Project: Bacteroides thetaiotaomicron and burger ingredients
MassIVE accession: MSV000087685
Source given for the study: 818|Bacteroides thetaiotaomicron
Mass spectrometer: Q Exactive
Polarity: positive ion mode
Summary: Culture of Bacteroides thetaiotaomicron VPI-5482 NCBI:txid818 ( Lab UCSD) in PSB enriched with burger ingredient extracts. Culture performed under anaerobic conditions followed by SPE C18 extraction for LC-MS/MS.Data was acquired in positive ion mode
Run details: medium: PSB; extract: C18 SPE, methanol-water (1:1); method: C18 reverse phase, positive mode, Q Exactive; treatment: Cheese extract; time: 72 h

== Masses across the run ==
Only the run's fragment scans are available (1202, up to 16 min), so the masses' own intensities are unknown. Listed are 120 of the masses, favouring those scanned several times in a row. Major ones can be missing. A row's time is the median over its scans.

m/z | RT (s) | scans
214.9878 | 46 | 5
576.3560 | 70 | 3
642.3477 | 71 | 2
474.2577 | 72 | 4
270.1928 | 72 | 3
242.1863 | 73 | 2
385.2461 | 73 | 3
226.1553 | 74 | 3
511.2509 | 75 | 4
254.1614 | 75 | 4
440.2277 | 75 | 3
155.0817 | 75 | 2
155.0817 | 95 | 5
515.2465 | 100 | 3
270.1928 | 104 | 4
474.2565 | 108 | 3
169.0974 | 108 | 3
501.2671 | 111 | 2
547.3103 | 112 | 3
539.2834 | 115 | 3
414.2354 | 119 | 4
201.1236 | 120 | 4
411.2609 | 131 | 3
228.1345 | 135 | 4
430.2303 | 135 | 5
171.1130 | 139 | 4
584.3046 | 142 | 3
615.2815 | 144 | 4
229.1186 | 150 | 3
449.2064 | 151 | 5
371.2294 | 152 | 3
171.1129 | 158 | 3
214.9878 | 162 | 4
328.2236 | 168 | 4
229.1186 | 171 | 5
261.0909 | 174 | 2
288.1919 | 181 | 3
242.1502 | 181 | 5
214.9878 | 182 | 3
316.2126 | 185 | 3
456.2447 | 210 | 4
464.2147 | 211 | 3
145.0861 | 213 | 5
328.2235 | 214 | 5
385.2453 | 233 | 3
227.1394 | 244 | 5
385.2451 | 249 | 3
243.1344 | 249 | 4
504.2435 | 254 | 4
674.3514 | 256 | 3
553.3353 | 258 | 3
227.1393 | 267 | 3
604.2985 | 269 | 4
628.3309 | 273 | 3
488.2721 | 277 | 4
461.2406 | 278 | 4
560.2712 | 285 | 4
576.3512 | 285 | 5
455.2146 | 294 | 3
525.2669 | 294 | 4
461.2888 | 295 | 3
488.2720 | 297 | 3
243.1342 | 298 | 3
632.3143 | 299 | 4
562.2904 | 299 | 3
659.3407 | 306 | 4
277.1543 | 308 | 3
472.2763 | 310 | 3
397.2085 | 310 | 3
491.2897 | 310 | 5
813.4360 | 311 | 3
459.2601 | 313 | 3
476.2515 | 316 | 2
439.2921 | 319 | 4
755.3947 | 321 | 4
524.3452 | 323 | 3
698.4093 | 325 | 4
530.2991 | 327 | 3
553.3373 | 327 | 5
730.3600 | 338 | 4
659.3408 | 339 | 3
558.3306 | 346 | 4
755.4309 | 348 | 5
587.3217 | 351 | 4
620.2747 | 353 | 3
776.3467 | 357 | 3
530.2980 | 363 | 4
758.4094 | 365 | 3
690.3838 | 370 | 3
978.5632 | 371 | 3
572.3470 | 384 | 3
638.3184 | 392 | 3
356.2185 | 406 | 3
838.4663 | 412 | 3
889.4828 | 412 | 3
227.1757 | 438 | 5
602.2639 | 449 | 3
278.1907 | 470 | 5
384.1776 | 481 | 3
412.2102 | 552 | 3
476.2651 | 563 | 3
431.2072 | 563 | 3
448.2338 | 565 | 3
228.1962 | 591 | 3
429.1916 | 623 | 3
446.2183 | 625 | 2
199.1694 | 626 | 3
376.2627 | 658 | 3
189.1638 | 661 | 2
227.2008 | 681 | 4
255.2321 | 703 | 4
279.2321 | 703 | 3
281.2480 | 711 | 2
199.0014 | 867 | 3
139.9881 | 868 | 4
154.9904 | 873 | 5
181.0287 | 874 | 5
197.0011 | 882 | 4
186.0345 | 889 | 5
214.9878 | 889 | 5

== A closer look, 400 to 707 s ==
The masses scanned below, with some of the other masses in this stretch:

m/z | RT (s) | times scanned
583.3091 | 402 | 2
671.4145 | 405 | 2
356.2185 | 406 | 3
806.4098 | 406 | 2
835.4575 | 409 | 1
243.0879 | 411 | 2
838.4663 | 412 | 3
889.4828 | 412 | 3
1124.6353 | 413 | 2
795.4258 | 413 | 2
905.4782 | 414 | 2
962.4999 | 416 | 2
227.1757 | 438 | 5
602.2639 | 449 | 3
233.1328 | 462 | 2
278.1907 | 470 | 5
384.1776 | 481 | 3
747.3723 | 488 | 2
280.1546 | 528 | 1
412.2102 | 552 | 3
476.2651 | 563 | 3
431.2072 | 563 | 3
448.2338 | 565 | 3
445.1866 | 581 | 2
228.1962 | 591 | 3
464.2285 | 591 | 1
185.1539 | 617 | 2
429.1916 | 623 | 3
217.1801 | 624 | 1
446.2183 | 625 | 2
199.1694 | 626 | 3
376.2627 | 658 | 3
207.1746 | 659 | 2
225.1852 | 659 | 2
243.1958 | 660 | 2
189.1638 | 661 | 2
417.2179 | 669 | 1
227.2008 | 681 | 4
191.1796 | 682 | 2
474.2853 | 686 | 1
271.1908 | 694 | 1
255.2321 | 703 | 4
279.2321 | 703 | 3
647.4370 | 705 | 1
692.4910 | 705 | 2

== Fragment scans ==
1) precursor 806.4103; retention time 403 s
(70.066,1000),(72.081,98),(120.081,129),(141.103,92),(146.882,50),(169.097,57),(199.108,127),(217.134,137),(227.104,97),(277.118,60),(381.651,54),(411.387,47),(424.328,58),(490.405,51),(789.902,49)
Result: [M+H]+ of C41H55N7O10; a weak lead is CC(N)C(=O)N1CCCC1C(=O)NC(Cc1ccccc1)C(=O)N1CCCC1C(=O)NC(CCC(=O)O)C(=O)NC(C(=O)NC(Cc1ccccc1)C(=O)O)C(C)C or something close to it. (p = 0.52).
Assigned peaks: 490.405 C34H52NO+ | 277.118 C14H17N2O4+ | 227.104 C11H11N6+ | 217.134 C13H17N2O+ | 199.108 C9H15N2O3+ | 169.097 C8H13N2O2+ | 141.103 C7H13N2O+ | 120.081 C8H10N+ | 72.081 C4H10N+ | 70.066 C4H8N+

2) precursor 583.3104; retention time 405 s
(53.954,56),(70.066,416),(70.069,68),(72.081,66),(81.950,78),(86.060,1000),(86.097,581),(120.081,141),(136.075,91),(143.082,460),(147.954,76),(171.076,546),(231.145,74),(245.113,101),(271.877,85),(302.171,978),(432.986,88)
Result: Best ion formula, uncertain: C26H43N6O9+. (p = 0.80).
Assigned peaks: 302.171 C13H24N3O5+ | 245.113 C10H17N2O5+ | 231.145 C9H19N4O3+ | 171.076 C7H11N2O3+ | 143.082 C6H11N2O2+ | 136.075 C8H10NO+ | 120.081 C8H10N+ | 86.097 C5H12N+ | 86.060 C4H8NO+ | 72.081 C4H10N+ | 70.066 C4H8N+

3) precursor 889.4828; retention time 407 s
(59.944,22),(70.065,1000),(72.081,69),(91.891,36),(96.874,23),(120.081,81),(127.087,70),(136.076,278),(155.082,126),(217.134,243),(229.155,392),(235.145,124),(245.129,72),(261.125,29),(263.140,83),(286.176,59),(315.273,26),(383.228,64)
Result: [M+H]+ of C46H64N8O10; a weak lead is CCC(C)C(NC(=O)C1CCCN1C(=O)CNC(=O)C1CCCN1C(=O)C(Cc1ccccc1)NC(=O)C1CCCN1C(=O)C(Cc1ccc(O)cc1)NC(=O)C(N)C(C)C)C(=O)O or something close to it. (p = 0.52). Likely class: Carboxylic acids and derivatives.
Assigned peaks: 286.176 C13H24N3O4+ | 263.140 C14H19N2O3+ | 245.129 C14H17N2O2+ | 229.155 C11H21N2O3+ | 217.134 C13H17N2O+ | 155.082 C7H11N2O2+ | 136.076 C8H10NO+ | 127.087 C6H11N2O+ | 120.081 C8H10N+ | 72.081 C4H10N+ | 70.065 C4H8N+
Structure candidates for C46H64N8O10 [M+H]+, most likely first: CCC(C)C(NC(=O)C1CCCN1C(=O)CNC(=O)C1CCCN1C(=O)C(Cc1ccccc1)NC(=O)C1CCCN1C(=O)C(Cc1ccc(O)cc1)NC(=O)C(N)C(C)C)C(=O)O: 23% | CCC(C)C(NC(=O)C1CCCN1C(=O)CNC(=O)C1CCCN1C(=O)C(Cc1ccccc1)NC(=O)C1CCCN1C(=O)C(NC(=O)C(N)Cc1ccc(O)cc1)C(C)C)C(=O)O (in silico): 3% | none of these: 74%

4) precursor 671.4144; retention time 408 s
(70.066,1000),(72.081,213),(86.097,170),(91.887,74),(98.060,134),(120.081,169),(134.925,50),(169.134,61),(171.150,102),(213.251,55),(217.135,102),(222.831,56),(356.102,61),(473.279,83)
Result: Small ions: 171.150 C9H19N2O+, 169.134 C9H17N2O+, 120.081 C8H10N+, 98.060 C5H8NO+, 86.097 C5H12N+, 72.081 C4H10N+, 70.066 C4H8N+.

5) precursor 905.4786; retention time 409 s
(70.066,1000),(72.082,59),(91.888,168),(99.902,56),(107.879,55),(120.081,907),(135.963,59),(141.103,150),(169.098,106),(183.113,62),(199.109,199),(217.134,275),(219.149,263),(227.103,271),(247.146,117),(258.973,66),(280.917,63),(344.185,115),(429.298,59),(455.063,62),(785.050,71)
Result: [M+H]+ of C46H64N8O11; probably CC(NC(=O)C(NC(=O)C(N)Cc1ccccc1)C(C)C)C(=O)N1CCCC1C(=O)NC(Cc1ccccc1)C(=O)N1CCCC1C(=O)NC(CCC(=O)O)C(=O)NC(C(=O)O)C(C)C or a near isomer. (p = 0.72). Likely class: Carboxylic acids and derivatives.
Assigned peaks: 429.298 C23H37N6O2+ | 344.185 C18H24N4O3+• | 227.103 C10H15N2O4+ | 219.149 C13H19N2O+ | 217.134 C13H17N2O+ | 199.109 C9H15N2O3+ | 183.113 C9H15N2O2+ | 169.098 C8H13N2O2+ | 141.103 C7H13N2O+ | 120.081 C8H10N+ | 72.082 C4H10N+ | 70.066 C4H8N+

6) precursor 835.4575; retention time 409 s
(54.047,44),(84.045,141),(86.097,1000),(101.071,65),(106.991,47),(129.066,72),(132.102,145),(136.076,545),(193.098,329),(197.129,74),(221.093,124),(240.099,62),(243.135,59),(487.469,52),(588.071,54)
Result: Ion C39H63N8O12+, likely [M+H]+ of C39H62N8O12; structure open. (p = 0.92). Likely class: Carboxylic acids and derivatives.
Assigned peaks: 243.135 C11H19N2O4+ | 240.099 C11H10N7+ | 197.129 C10H17N2O2+ | 193.098 C10H13N2O2+ | 136.076 C8H10NO+ | 132.102 C6H14NO2+ | 129.066 C5H9N2O2+ | 101.071 C4H9N2O+ | 86.097 C5H12N+ | 84.045 C4H6NO+

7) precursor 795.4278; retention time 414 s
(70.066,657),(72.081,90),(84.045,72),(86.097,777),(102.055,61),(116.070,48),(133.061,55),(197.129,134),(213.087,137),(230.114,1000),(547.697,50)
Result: Ion C36H59N8O12+, likely [M+H]+ of C36H58N8O12; structure open. (p = 0.88).
Assigned peaks: 230.114 C9H16N3O4+ | 213.087 C9H13N2O4+ | 197.129 C10H17N2O2+ | 133.061 C4H9N2O3+ | 116.070 C5H10NO2+ | 102.055 C4H8NO2+ | 86.097 C5H12N+ | 84.045 C4H6NO+ | 72.081 C4H10N+ | 70.066 C4H8N+

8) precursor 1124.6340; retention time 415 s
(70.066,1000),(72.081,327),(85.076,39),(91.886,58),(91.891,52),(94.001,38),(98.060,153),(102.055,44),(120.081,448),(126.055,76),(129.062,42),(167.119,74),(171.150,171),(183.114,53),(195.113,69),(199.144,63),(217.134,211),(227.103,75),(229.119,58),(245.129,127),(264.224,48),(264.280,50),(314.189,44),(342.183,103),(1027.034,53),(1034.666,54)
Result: Small ions: 171.150 C9H19N2O+, 126.055 C6H8NO2+, 120.081 C8H10N+, 98.060 C5H8NO+, 72.081 C4H10N+, 70.066 C4H8N+.

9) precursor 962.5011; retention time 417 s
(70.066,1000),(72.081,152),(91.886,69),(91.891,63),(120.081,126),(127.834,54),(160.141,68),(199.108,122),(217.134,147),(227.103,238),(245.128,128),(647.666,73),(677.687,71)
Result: Ion C48H68N9O12+, likely [M+H]+ of C48H67N9O12; structure open. (p = 0.88).
Assigned peaks: 245.128 C14H17N2O2+ | 227.103 C10H15N2O4+ | 217.134 C13H17N2O+ | 199.108 C9H15N2O3+ | 120.081 C8H10N+ | 72.081 C4H10N+ | 70.066 C4H8N+
Structure candidates for C48H67N9O12 [M+H]+, most likely first: CC(NC(=O)C(N)C(C)C)C(=O)N1CCCC1C(=O)NC(Cc1ccccc1)C(=O)N1CCCC1C(=O)NC(CCC(=O)O)C(=O)NC(C(=O)NC(Cc1ccccc1)C(=O)NCC(=O)O)C(C)C (in silico): 10% | none of these: 90%

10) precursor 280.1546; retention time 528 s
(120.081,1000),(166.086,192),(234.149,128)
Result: Composition C15H22NO4+; not identified further. (p = 1.00). Likely class: Carboxylic acids and derivatives.
Assigned peaks: 234.149 C14H20NO2+ (loss of CH2O2) | 166.086 C9H12NO2+ | 120.081 C8H10N+

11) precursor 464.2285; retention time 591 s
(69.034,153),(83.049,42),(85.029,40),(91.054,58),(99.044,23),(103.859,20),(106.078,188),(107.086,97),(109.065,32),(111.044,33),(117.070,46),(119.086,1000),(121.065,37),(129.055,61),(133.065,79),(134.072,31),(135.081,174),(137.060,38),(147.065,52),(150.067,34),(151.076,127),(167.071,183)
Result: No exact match. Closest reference: Eplerenone, COC(=O)C1C=C2CC(=O)CCC2(C)C23OC2CC2(C)C(CCC24CCC(=O)O4)C13 ([M+NH4]+ 432.2381), shifted by +31.9898 (+O2). So [M+NH4]+ of C24H30O8. Likely change: two more oxygens. Treat the relationship as a lead only.
Assigned peaks: 167.071 C9H11O3+ | 151.076 C9H11O2+ | 147.065 C6H11O4+ | 137.060 C8H9O2+ | 135.081 C9H11O+ | 133.065 C9H9O+ | 129.055 C6H9O3+ | 119.086 C9H11+ | 111.044 C6H7O2+ | 109.065 C7H9O+ | 107.086 C8H11+ | 91.054 C7H7+ | 85.029 C4H5O2+ | 83.049 C5H7O+ | 69.034 C4H5O+

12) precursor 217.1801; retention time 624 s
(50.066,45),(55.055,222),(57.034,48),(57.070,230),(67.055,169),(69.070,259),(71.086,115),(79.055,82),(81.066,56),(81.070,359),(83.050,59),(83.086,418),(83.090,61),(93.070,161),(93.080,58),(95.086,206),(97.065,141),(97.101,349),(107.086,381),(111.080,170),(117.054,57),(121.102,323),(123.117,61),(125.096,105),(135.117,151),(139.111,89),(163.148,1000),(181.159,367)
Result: Ion C12H25O3+, likely [M+H]+ of C12H24O3; structure open. (p = 0.98). Likely class: Fatty Acyls.
Assigned peaks: 181.159 C12H21O+ (loss of 2 H2O) | 163.148 C12H19+ (loss of 3 H2O) | 139.111 C9H15O+ | 135.117 C10H15+ | 123.117 C9H15+ | 121.102 C9H13+ | 117.054 C5H9O3+ | 111.080 C7H11O+ | 107.086 C8H11+ | 97.101 C7H13+ | 97.065 C6H9O+ | 95.086 C7H11+ | 93.070 C7H9+ | 83.086 C6H11+ | 83.050 C5H7O+ | 81.070 C6H9+ | 79.055 C6H7+ | 71.086 C5H11+ | 69.070 C5H9+ | 67.055 C5H7+ | 57.070 C4H9+ | 57.034 C3H5O+ | 55.055 C4H7+

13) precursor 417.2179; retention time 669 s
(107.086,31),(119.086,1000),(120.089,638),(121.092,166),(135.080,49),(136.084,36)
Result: Formula only (level 4): C26H28N2O3, [M+H]+.
Assigned peaks: 135.080 C9H11O+ | 119.086 C9H11+

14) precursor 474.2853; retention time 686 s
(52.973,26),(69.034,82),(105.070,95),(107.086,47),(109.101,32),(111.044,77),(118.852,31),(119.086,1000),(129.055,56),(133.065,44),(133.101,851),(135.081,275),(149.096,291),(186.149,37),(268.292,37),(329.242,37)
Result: Best ion formula, uncertain: C27H40NO6+. (p = 0.81).
Assigned peaks: 149.096 C10H13O+ | 135.081 C9H11O+ | 133.101 C10H13+ | 133.065 C9H9O+ | 129.055 C6H9O3+ | 119.086 C9H11+ | 111.044 C6H7O2+ | 107.086 C8H11+ | 105.070 C8H9+ | 69.034 C4H5O+

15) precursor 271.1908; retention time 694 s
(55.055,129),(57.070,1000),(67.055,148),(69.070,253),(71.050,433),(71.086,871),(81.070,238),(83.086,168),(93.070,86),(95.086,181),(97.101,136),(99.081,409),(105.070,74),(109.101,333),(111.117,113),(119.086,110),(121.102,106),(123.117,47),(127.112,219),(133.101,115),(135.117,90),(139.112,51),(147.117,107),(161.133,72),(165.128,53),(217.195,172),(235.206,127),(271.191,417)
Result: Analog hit: MG 12:0 | [M+H-H2O]+ | delta +13.9793 | +O -H2. That gives C15H27O4+. The formula is firmer than the structure.
Assigned peaks: 271.191 precursor | 165.128 C11H17O+ | 147.117 C11H15+ | 133.101 C10H13+ | 123.117 C9H15+ | 121.102 C9H13+ | 119.086 C9H11+ | 109.101 C8H13+ | 105.070 C8H9+ | 99.081 C6H11O+ | 97.101 C7H13+ | 95.086 C7H11+ | 93.070 C7H9+ | 83.086 C6H11+ | 81.070 C6H9+ | 71.086 C5H11+ | 71.050 C4H7O+ | 69.070 C5H9+ | 67.055 C5H7+ | 57.070 C4H9+ | 55.055 C4H7+

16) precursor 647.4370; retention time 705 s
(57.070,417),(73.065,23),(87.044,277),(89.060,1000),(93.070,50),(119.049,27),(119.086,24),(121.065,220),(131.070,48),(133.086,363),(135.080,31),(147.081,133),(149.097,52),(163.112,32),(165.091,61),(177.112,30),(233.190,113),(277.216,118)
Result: Composition C34H63O11+; not identified further. (p = 0.93). Likely class: Benzene and substituted derivatives.
Assigned peaks: 277.216 C18H29O2+ | 233.190 C16H25O+ | 165.091 C10H13O2+ | 149.097 C10H13O+ | 147.081 C10H11O+ | 133.086 C6H13O3+ | 131.070 C6H11O3+ | 121.065 C8H9O+ | 93.070 C7H9+ | 89.060 C4H9O2+ | 87.044 C4H7O2+ | 57.070 C4H9+

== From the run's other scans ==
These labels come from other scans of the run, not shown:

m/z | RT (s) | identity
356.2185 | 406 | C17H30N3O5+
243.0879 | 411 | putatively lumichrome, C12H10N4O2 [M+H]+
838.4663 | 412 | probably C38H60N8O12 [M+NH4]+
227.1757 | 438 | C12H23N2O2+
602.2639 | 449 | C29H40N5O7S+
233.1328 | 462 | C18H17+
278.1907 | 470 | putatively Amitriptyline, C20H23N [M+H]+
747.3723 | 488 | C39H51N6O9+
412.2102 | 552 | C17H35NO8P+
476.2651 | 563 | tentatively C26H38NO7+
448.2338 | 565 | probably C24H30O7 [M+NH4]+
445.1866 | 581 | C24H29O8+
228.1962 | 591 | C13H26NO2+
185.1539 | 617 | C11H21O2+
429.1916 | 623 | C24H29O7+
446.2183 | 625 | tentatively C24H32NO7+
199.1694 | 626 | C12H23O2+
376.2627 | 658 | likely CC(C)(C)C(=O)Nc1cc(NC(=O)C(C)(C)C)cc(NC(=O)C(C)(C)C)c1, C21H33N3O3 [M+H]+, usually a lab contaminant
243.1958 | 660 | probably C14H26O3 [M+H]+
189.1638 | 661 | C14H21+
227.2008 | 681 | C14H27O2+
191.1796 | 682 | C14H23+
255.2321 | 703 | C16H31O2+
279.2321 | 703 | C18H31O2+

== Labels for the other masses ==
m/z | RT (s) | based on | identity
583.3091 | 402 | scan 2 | tentatively C26H43N6O9+
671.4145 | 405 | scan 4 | unassigned
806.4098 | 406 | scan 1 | tentatively CC(N)C(=O)N1CCCC1C(=O)NC(Cc1ccccc1)C(=O)N1CCCC1C(=O)NC(CCC(=O)O)C(=O)NC(C(=O)NC(Cc1ccccc1)C(=O)O)C(C)C or an isomer, C41H55N7O10 [M+H]+
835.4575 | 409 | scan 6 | probably C39H62N8O12 [M+H]+
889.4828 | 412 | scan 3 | tentatively CCC(C)C(NC(=O)C1CCCN1C(=O)CNC(=O)C1CCCN1C(=O)C(Cc1ccccc1)NC(=O)C1CCCN1C(=O)C(Cc1ccc(O)cc1)NC(=O)C(N)C(C)C)C(=O)O or an isomer, C46H64N8O10 [M+H]+
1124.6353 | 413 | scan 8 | unassigned
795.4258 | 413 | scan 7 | probably C36H58N8O12 [M+H]+
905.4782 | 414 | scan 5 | likely CC(NC(=O)C(NC(=O)C(N)Cc1ccccc1)C(C)C)C(=O)N1CCCC1C(=O)NC(Cc1ccccc1)C(=O)N1CCCC1C(=O)NC(CCC(=O)O)C(=O)NC(C(=O)O)C(C)C or an isomer, C46H64N8O11 [M+H]+
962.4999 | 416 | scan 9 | probably C48H67N9O12 [M+H]+
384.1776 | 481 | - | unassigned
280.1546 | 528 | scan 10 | C15H22NO4+
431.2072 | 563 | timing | probably [M+H]+ of the molecule that gives 448.2338 (C24H30O7)
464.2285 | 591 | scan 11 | probably C24H30O8 [M+NH4]+
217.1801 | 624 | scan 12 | probably C12H24O3 [M+H]+
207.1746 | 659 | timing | probably [M+H-2H2O]+ of the molecule that gives 243.1958 (C14H26O3)
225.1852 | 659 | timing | probably [M+H-H2O]+ of the molecule that gives 243.1958 (C14H26O3)
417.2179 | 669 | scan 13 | probably C26H28N2O3 [M+H]+
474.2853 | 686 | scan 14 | tentatively C27H40NO6+
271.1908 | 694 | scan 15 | C15H27O4+
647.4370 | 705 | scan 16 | C34H63O11+
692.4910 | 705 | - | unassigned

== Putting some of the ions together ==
- At 565 s, 2 masses probably come from one molecule, C24H30O7: 448.2338 [M+NH4]+ and 431.2072 [M+H]+.
- At 660 s, 3 masses probably come from one molecule, C14H26O3: 243.1958 [M+H]+, 225.1852 [M+H-H2O]+ and 207.1746 [M+H-2H2O]+.